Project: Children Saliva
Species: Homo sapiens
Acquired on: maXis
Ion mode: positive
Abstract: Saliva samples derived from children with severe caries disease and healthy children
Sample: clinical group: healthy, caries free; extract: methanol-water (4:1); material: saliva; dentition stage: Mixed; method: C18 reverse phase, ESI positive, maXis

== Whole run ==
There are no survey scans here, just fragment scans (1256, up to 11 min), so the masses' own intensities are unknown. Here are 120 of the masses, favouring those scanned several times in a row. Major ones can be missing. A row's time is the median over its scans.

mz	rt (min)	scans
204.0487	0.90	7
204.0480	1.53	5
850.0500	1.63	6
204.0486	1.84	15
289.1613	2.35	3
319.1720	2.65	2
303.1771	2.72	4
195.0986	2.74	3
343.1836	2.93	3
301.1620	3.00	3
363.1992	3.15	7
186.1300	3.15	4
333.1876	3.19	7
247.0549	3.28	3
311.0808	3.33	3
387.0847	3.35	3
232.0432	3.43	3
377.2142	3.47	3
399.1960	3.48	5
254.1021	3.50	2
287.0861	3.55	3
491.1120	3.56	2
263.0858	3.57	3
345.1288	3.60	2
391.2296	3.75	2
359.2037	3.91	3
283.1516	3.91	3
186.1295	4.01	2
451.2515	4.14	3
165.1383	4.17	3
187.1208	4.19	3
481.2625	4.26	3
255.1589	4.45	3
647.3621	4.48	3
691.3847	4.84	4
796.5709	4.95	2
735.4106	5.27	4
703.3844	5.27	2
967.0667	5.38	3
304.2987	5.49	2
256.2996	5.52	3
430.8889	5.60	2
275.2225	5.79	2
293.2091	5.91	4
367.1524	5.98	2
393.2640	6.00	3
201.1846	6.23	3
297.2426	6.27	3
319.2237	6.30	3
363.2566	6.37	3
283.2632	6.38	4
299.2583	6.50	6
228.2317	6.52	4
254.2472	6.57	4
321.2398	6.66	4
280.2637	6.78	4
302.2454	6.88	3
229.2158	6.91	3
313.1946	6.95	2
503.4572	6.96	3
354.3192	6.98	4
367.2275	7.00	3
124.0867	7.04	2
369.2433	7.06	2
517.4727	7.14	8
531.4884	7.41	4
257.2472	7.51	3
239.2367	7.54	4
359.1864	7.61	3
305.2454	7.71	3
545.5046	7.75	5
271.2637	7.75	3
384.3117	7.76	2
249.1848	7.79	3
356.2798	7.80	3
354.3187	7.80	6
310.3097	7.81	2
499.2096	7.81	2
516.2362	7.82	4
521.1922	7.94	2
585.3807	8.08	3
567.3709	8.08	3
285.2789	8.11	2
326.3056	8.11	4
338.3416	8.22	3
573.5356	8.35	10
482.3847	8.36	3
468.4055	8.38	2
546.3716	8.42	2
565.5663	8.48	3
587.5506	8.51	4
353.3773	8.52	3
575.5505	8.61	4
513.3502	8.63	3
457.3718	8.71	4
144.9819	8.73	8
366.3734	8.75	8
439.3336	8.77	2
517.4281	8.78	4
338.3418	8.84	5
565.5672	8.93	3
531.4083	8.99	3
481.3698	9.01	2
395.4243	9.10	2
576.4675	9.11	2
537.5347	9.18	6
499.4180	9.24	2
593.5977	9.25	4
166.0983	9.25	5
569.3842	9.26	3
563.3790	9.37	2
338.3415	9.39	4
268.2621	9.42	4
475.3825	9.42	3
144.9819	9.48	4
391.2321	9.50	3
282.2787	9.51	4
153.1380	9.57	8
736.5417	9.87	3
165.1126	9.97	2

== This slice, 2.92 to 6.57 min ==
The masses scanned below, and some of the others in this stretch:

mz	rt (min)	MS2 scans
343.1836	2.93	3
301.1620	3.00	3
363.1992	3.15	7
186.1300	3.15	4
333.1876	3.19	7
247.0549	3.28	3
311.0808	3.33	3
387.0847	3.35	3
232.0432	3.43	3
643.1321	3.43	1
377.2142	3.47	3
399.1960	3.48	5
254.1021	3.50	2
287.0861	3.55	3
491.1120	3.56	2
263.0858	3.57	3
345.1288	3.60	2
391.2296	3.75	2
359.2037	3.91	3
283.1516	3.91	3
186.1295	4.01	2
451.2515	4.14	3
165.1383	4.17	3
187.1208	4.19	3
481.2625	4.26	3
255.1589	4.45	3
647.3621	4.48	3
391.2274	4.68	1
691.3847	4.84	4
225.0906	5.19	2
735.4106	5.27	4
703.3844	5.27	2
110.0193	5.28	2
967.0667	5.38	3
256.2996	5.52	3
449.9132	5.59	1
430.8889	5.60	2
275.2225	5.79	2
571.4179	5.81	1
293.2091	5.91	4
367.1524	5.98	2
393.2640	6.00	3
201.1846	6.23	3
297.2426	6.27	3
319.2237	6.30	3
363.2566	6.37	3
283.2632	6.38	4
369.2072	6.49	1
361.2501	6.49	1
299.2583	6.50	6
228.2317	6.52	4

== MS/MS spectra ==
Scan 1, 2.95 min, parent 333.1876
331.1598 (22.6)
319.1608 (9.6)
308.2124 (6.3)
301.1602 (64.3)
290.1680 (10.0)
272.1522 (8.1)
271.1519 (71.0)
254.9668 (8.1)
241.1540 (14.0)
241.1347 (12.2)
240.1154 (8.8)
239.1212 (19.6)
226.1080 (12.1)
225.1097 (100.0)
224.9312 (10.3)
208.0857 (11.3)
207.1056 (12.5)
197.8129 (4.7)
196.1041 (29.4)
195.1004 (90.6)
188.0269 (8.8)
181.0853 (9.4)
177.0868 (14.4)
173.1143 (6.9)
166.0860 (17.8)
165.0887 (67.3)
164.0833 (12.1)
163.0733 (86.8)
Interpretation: C12H25N6O5+; most likely C12H24N6O5 as [M+H]+. No structure assigned.
Peak assignments:
- 301.1602 C11H21N6O4+ (CH4O lost)
- 271.1519 C10H19N6O3+ (C2H6O2 lost)
- 241.1540 C10H19N5O2+•
- 225.1097 C10H15N3O3+•
- 177.0868 C6H13N2O4+ (C6H12N4O lost)
- 166.0860 C9H12NO2+ (C3H13N5O3 lost)
- 165.0887 C6H9N6+
- 163.0733 C6H7N6+
Candidates for C12H24N6O5 [M+H]+, with the chance of each:
- 0.47 COCN(COC)c1nc(NCO)nc(N(COC)COC)n1
- 0.30 COCNc1nc(N(CO)COC)nc(N(COC)COC)n1
- 0.23 other

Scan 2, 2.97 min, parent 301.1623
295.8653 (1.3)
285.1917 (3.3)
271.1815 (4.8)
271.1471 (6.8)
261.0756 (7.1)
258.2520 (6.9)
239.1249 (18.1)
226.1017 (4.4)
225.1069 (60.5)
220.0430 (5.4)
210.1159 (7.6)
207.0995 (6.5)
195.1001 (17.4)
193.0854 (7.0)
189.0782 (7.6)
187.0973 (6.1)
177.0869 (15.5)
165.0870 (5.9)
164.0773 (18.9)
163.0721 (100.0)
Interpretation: C11H21N6O4+; most likely C11H20N6O4 as [M+H]+. No structure assigned.
Peak assignments:
- 239.1249 C9H15N6O2+ (C2H6O2 lost)
- 207.0995 C8H11N6O+
- 189.0782 C9H9N4O+
- 177.0869 C6H13N2O4+ (C5H8N4 lost)
- 165.0870 C5H13N2O4+ (C6H8N4 lost)
Candidates, with the chance of each:
- 0.18 COCNc1nc(N(CO)COC)nc(N(CO)COC)n1 as [M+H-H2O]+
- 0.07 COCNc1nc(NC(C)=O)nc(N(COC)COC)n1 as [M+H]+
- 0.06 COCN(CO)c1nc(NCO)nc(N(COC)COC)n1 as [M+H-H2O]+
- 0.04 COCNc1nc(N(C)COC)nc(N(C=O)COC)n1 as [M+H]+
- 0.65 other

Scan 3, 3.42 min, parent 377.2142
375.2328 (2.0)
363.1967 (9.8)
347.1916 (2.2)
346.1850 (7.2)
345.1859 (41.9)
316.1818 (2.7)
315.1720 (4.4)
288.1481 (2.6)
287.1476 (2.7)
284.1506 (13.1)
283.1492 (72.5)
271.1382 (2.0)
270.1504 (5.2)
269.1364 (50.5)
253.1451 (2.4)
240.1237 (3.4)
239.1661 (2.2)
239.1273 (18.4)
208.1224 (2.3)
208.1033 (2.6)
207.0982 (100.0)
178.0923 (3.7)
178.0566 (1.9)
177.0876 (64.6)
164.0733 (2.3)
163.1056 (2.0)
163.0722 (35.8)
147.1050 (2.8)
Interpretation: [M+H]+ of C14H28N6O6; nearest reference COCN(CO)c1nc(N(COC)COC)nc(N(COC)COC)n1, or a close isomer.
Peak assignments:
- 269.1364 C12H19N3O4+•

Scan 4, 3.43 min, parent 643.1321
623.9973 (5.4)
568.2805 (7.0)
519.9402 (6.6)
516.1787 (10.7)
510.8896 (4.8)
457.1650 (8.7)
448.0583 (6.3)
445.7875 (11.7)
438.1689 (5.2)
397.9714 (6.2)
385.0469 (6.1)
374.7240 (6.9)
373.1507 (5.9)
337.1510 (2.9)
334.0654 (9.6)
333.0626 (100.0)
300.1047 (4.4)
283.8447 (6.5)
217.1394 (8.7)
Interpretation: Best ion formula, uncertain: C24H28N8NaO8S2+. This scan alone may not settle the call.

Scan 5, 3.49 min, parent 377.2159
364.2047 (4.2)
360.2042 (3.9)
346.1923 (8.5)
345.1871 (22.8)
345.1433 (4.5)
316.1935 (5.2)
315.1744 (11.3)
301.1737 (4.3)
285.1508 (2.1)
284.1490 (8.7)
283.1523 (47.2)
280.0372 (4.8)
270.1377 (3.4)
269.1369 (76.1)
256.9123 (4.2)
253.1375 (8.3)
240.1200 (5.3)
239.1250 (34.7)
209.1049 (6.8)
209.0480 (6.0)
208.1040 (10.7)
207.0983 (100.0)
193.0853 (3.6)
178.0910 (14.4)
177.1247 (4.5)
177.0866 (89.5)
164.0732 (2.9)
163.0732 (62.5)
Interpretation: C14H28N6O6, [M+H]+: O(C)CN(COC)c1nc(N(CO)COC)nc(N(COC)COC)n1 or an isomer (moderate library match).
Peak assignments:
- 269.1369 C12H19N3O4+•
- 239.1250 C8H19N2O6+ (C6H10N4 lost)
- 177.0866 C6H13N2O4+
- 163.0732 C6H7N6+

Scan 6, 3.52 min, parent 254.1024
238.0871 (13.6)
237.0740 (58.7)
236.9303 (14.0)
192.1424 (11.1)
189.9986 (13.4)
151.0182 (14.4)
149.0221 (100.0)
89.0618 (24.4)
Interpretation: Composition C12H16NO5+; not identified further.
Peak assignments:
- 237.0740 C12H13O5+ (NH3 lost)
- 149.0221 C8H5O3+ (C4H11NO2 lost)

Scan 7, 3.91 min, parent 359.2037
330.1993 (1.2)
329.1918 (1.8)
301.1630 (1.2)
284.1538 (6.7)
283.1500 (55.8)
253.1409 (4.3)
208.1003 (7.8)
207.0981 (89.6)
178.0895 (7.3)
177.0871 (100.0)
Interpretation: Composition C14H27N6O5+; not identified further. Class: Organonitrogen compounds.
Peak assignments:
- 283.1500 C11H19N6O3+ (C3H8O2 lost)
- 253.1409 C10H17N6O2+ (C4H10O3 lost)
- 207.0981 C7H15N2O5+ (C7H12N4 lost)

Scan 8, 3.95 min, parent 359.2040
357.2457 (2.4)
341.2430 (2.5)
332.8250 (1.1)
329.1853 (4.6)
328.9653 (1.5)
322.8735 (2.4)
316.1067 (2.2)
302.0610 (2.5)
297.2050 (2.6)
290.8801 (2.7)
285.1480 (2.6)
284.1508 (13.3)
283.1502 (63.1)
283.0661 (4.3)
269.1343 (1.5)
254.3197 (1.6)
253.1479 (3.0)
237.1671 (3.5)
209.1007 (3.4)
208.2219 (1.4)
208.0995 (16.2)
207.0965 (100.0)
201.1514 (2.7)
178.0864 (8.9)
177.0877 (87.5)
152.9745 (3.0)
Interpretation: Composition C14H27N6O5+; not identified further. Class: Organonitrogen compounds.
Peak assignments:
- 283.1502 C11H19N6O3+ (C3H8O2 lost)
- 207.0965 C7H15N2O5+ (C7H12N4 lost)
- 178.0864 C10H12NO2+ (C4H15N5O3 lost)

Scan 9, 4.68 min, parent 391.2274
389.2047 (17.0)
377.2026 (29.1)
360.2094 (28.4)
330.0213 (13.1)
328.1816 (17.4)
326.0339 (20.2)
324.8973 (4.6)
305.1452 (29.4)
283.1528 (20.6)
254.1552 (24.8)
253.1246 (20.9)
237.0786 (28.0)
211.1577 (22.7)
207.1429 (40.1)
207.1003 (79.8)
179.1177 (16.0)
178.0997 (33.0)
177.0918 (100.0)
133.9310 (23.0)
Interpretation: Best ion formula, uncertain: C15H31N6O6+. This scan alone may not settle the call.
Peak assignments:
- 360.2094 C14H28N6O5+•
- 305.1452 C11H21N4O6+ (C4H10N2 lost)
- 283.1528 C13H21N3O4+•
- 253.1246 C6H17N6O5+ (C9H14O lost)
- 179.1177 C10H15N2O+
- 178.0997 C11H14O2+•
- 177.0918 C11H13O2+
Candidates for C15H30N6O6 [M+H]+, with the chance of each:
- 0.25 Hexa(methoxymethyl)melamine, COCN(COC)c1nc(N(COC)COC)nc(N(COC)COC)n1
- 0.75 other

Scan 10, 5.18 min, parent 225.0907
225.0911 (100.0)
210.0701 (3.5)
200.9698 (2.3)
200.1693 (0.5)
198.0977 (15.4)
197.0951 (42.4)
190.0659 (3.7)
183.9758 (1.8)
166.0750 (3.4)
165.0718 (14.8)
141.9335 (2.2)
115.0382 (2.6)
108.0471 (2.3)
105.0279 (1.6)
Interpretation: Composition C15H13O2+; not identified further.
Peak assignments:
- 225.0911 C15H13O2+ precursor
- 197.0951 C14H13O+ (CO lost)
Candidates for C15H12O2 [M+H]+, with the chance of each:
- 0.11 7-methoxy-10H-phenanthren-9-one, COc1ccc2c(c1)C(=O)Cc1ccccc1-2
- 0.06 4-(4-methoxynaphthalen-1-yl)but-3-ynal, COc1ccc(C#CCC=O)c2ccccc12
- 0.83 other

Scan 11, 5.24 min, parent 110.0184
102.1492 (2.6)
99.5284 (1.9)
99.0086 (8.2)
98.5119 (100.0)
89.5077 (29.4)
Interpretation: Likely inorganic or metal-containing ion. This scan alone may not settle the call.

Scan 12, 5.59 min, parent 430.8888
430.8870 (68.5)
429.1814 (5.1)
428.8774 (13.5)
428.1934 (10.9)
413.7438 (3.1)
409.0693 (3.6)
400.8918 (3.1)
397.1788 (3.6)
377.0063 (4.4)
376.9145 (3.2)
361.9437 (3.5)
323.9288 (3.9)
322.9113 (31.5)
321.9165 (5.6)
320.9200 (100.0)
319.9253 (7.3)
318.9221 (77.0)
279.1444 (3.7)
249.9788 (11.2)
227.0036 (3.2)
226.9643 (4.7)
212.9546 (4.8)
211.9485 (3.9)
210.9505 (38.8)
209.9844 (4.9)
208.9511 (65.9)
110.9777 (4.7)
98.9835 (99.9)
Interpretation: Likely inorganic or metal-containing ion.

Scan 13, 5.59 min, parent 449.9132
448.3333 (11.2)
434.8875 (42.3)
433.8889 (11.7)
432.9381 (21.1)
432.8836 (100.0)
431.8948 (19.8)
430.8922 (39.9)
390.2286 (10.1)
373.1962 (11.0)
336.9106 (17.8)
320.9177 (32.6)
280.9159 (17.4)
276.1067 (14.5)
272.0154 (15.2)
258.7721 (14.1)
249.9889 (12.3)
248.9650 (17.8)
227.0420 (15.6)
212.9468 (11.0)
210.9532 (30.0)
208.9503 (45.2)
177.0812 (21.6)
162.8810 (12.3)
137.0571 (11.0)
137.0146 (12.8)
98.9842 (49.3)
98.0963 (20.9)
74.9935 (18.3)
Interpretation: Mass differences fit NH3 to 432.8836. By mass alone: 98.0963 C6H12N+. No confident formula. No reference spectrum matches.

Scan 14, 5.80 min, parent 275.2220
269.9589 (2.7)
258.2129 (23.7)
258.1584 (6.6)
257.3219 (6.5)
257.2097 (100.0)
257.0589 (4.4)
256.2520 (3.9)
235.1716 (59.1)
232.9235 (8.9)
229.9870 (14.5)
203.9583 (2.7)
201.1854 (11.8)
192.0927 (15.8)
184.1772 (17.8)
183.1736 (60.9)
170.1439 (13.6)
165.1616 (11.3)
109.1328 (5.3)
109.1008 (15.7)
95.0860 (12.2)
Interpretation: [M+H]+ of MG 12:0, C15H30O4.
Peak assignments:
- 257.2097 C15H29O3+ (H2O lost)
- 201.1854 C12H25O2+ (C3H6O2 lost)
- 183.1736 C12H23O+ (C3H8O3 lost)
- 109.1008 C8H13+
- 95.0860 C7H11+

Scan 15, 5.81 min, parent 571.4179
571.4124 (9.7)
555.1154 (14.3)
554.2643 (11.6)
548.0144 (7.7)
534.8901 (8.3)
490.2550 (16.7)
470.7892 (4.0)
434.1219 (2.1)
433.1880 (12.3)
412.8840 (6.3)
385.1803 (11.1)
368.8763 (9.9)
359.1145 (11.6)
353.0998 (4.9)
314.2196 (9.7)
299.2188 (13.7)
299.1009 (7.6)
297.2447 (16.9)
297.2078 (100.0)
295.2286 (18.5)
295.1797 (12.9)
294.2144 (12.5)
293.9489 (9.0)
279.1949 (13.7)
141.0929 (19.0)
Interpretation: Appears at about the same time as scan 14, and together they fit one molecule, C15H30O4, as [M+H]+ there and [2M+Na]+ here. [2M+Na]+ of MG 12:0, C15H30O4. Another ion of the same compound would help confirm this.
Peak assignments:
- 571.4124 C30H60NaO8+ precursor
- 299.2188 C15H32NaO4+
- 297.2078 C17H29O4+
- 295.2286 C18H31O3+
- 279.1949 C17H27O3+

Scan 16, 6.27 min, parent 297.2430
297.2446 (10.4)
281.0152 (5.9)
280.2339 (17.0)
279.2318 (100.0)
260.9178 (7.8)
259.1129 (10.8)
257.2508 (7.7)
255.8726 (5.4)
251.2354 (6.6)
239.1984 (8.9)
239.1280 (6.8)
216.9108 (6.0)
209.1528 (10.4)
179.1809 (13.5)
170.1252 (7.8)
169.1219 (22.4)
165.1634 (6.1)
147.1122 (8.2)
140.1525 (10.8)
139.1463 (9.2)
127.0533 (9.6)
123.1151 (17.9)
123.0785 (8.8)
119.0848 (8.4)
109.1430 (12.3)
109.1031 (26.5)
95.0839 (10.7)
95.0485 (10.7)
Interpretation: Composition C18H33O3+; not identified further.
Peak assignments:
- 297.2446 C18H33O3+ precursor
- 279.2318 C18H31O2+ (H2O lost)
- 251.2354 C17H31O+ (CH2O2 lost)
- 209.1528 C13H21O2+ (C5H12O lost)
- 169.1219 C10H17O2+ (C8H16O lost)
- 165.1634 C12H21+ (C6H12O3 lost)
- 119.0848 C9H11+
- 95.0485 C6H7O+

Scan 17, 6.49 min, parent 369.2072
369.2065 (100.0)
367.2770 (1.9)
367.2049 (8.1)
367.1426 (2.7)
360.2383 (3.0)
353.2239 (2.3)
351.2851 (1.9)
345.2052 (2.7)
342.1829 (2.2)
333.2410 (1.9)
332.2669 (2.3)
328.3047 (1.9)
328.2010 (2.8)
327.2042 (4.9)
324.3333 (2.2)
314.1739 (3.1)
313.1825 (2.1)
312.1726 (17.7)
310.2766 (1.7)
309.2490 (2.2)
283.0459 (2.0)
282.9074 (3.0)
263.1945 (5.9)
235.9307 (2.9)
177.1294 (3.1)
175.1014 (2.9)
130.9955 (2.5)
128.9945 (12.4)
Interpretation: Best ion formula, uncertain: C18H34NaO4S+. Another ion of the same compound would help confirm this.

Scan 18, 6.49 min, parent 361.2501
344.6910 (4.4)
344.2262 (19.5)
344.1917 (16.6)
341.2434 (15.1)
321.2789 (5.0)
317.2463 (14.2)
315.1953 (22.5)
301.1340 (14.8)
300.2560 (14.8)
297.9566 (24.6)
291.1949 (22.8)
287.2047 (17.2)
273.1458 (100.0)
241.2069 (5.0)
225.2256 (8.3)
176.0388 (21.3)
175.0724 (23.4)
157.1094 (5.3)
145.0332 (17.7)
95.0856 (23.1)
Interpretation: Best ion formula, uncertain: C21H33N2O3+. Much of the strong signal is not assigned to this ion.

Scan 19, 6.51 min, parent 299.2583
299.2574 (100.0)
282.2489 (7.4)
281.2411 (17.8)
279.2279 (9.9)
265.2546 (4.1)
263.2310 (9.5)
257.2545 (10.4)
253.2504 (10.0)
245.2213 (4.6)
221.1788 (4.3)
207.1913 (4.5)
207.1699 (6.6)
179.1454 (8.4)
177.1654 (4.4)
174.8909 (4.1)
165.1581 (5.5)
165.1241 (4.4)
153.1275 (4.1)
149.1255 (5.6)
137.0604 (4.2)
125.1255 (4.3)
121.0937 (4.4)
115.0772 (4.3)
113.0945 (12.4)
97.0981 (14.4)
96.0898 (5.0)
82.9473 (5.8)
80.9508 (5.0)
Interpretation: Best ion formula, uncertain: C18H35O3+.

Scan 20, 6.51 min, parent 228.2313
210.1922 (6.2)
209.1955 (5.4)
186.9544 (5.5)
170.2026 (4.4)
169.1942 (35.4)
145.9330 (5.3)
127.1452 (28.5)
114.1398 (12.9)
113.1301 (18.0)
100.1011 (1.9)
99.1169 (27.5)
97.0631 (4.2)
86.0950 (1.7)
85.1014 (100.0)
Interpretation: Composition C14H30NO+; not identified further.
Peak assignments:
- 169.1942 C12H25+ (C2H5NO lost)
- 99.1169 C7H15+ (C7H15NO lost)
- 85.1014 C6H13+ (C8H17NO lost)

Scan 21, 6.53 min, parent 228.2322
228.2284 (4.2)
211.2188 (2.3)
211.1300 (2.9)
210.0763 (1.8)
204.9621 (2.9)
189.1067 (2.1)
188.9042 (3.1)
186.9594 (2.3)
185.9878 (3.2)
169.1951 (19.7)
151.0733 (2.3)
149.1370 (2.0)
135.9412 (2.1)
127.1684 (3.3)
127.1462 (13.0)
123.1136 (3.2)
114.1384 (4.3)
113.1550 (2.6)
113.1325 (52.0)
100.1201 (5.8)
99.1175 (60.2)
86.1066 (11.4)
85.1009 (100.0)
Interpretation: Composition C14H30NO+; not identified further. This scan alone may not settle the call.
Peak assignments:
- 169.1951 C12H25+ (C2H5NO lost)
- 113.1325 C8H17+ (C6H13NO lost)
- 99.1175 C7H15+ (C7H15NO lost)
- 85.1009 C6H13+ (C8H17NO lost)

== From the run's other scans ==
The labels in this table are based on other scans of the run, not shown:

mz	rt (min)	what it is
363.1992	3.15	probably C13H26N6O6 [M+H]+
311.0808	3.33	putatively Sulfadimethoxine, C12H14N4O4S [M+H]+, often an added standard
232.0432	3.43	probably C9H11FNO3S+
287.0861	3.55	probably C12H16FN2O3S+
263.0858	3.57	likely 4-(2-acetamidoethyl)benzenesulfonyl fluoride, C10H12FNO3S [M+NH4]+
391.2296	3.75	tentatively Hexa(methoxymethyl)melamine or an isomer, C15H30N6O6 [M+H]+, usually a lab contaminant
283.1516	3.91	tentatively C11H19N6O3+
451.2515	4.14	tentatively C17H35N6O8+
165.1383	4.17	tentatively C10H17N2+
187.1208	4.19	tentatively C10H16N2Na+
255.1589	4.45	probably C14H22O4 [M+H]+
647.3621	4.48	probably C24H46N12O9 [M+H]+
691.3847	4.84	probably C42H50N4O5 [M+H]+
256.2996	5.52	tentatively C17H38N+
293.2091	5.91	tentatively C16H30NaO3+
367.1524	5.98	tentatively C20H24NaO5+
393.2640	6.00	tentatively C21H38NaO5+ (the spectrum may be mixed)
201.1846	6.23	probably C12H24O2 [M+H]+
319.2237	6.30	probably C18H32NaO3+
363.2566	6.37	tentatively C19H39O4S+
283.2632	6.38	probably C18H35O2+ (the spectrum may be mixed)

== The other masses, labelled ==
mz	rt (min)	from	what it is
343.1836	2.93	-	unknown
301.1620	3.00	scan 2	probably C11H20N6O4 [M+H]+
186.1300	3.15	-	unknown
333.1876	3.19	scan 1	probably C12H24N6O5 [M+H]+
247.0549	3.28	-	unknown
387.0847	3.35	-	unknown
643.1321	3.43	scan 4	tentatively C24H28N8NaO8S2+
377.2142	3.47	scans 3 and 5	tentatively COCN(CO)c1nc(N(COC)COC)nc(N(COC)COC)n1 or an isomer, C14H28N6O6 [M+H]+, usually a lab contaminant
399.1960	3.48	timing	probably [M+Na]+ of the molecule that gives 377.2142 (tentatively COCN(CO)c1nc(N(COC)COC)nc(N(COC)COC)n1 or an isomer), usually a lab contaminant
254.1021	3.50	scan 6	C12H16NO5+
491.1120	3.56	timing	probably [2M+H]+ of the molecule that gives 263.0858 (likely 4-(2-acetamidoethyl)benzenesulfonyl fluoride)
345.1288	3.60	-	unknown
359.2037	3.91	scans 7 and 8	C14H27N6O5+
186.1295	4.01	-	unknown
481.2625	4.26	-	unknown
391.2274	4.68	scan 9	tentatively C15H31N6O6+
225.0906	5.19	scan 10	C15H13O2+
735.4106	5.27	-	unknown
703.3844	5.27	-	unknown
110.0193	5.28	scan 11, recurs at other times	probably an inorganic or metal-containing ion (perhaps background, or a peak's tail)
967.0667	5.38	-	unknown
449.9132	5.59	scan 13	unknown
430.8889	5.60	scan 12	probably an inorganic or metal-containing ion
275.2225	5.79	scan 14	MG 12:0, C15H30O4 [M+H]+
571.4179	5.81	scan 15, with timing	probably [2M+Na]+ of the molecule that gives 275.2225 (MG 12:0)
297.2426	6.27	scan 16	C18H33O3+
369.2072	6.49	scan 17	tentatively C18H34NaO4S+
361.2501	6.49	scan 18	tentatively C21H33N2O3+ (the spectrum may be mixed)
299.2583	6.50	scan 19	tentatively C18H35O3+
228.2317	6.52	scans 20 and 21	C14H30NO+

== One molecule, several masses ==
- At 3.47 min, 2 masses probably come from one molecule, tentatively COCN(CO)c1nc(N(COC)COC)nc(N(COC)COC)n1 or an isomer (C14H28N6O6), usually a lab contaminant: 377.2142 [M+H]+ and 399.1960 [M+Na]+.
- At 3.57 min, 2 masses probably come from one molecule, likely 4-(2-acetamidoethyl)benzenesulfonyl fluoride (C10H12FNO3S): 263.0858 [M+NH4]+ and 491.1120 [2M+H]+.
- At 5.79 min, 2 masses probably come from one molecule, MG 12:0 (C15H30O4): 275.2225 [M+H]+ and 571.4179 [2M+Na]+.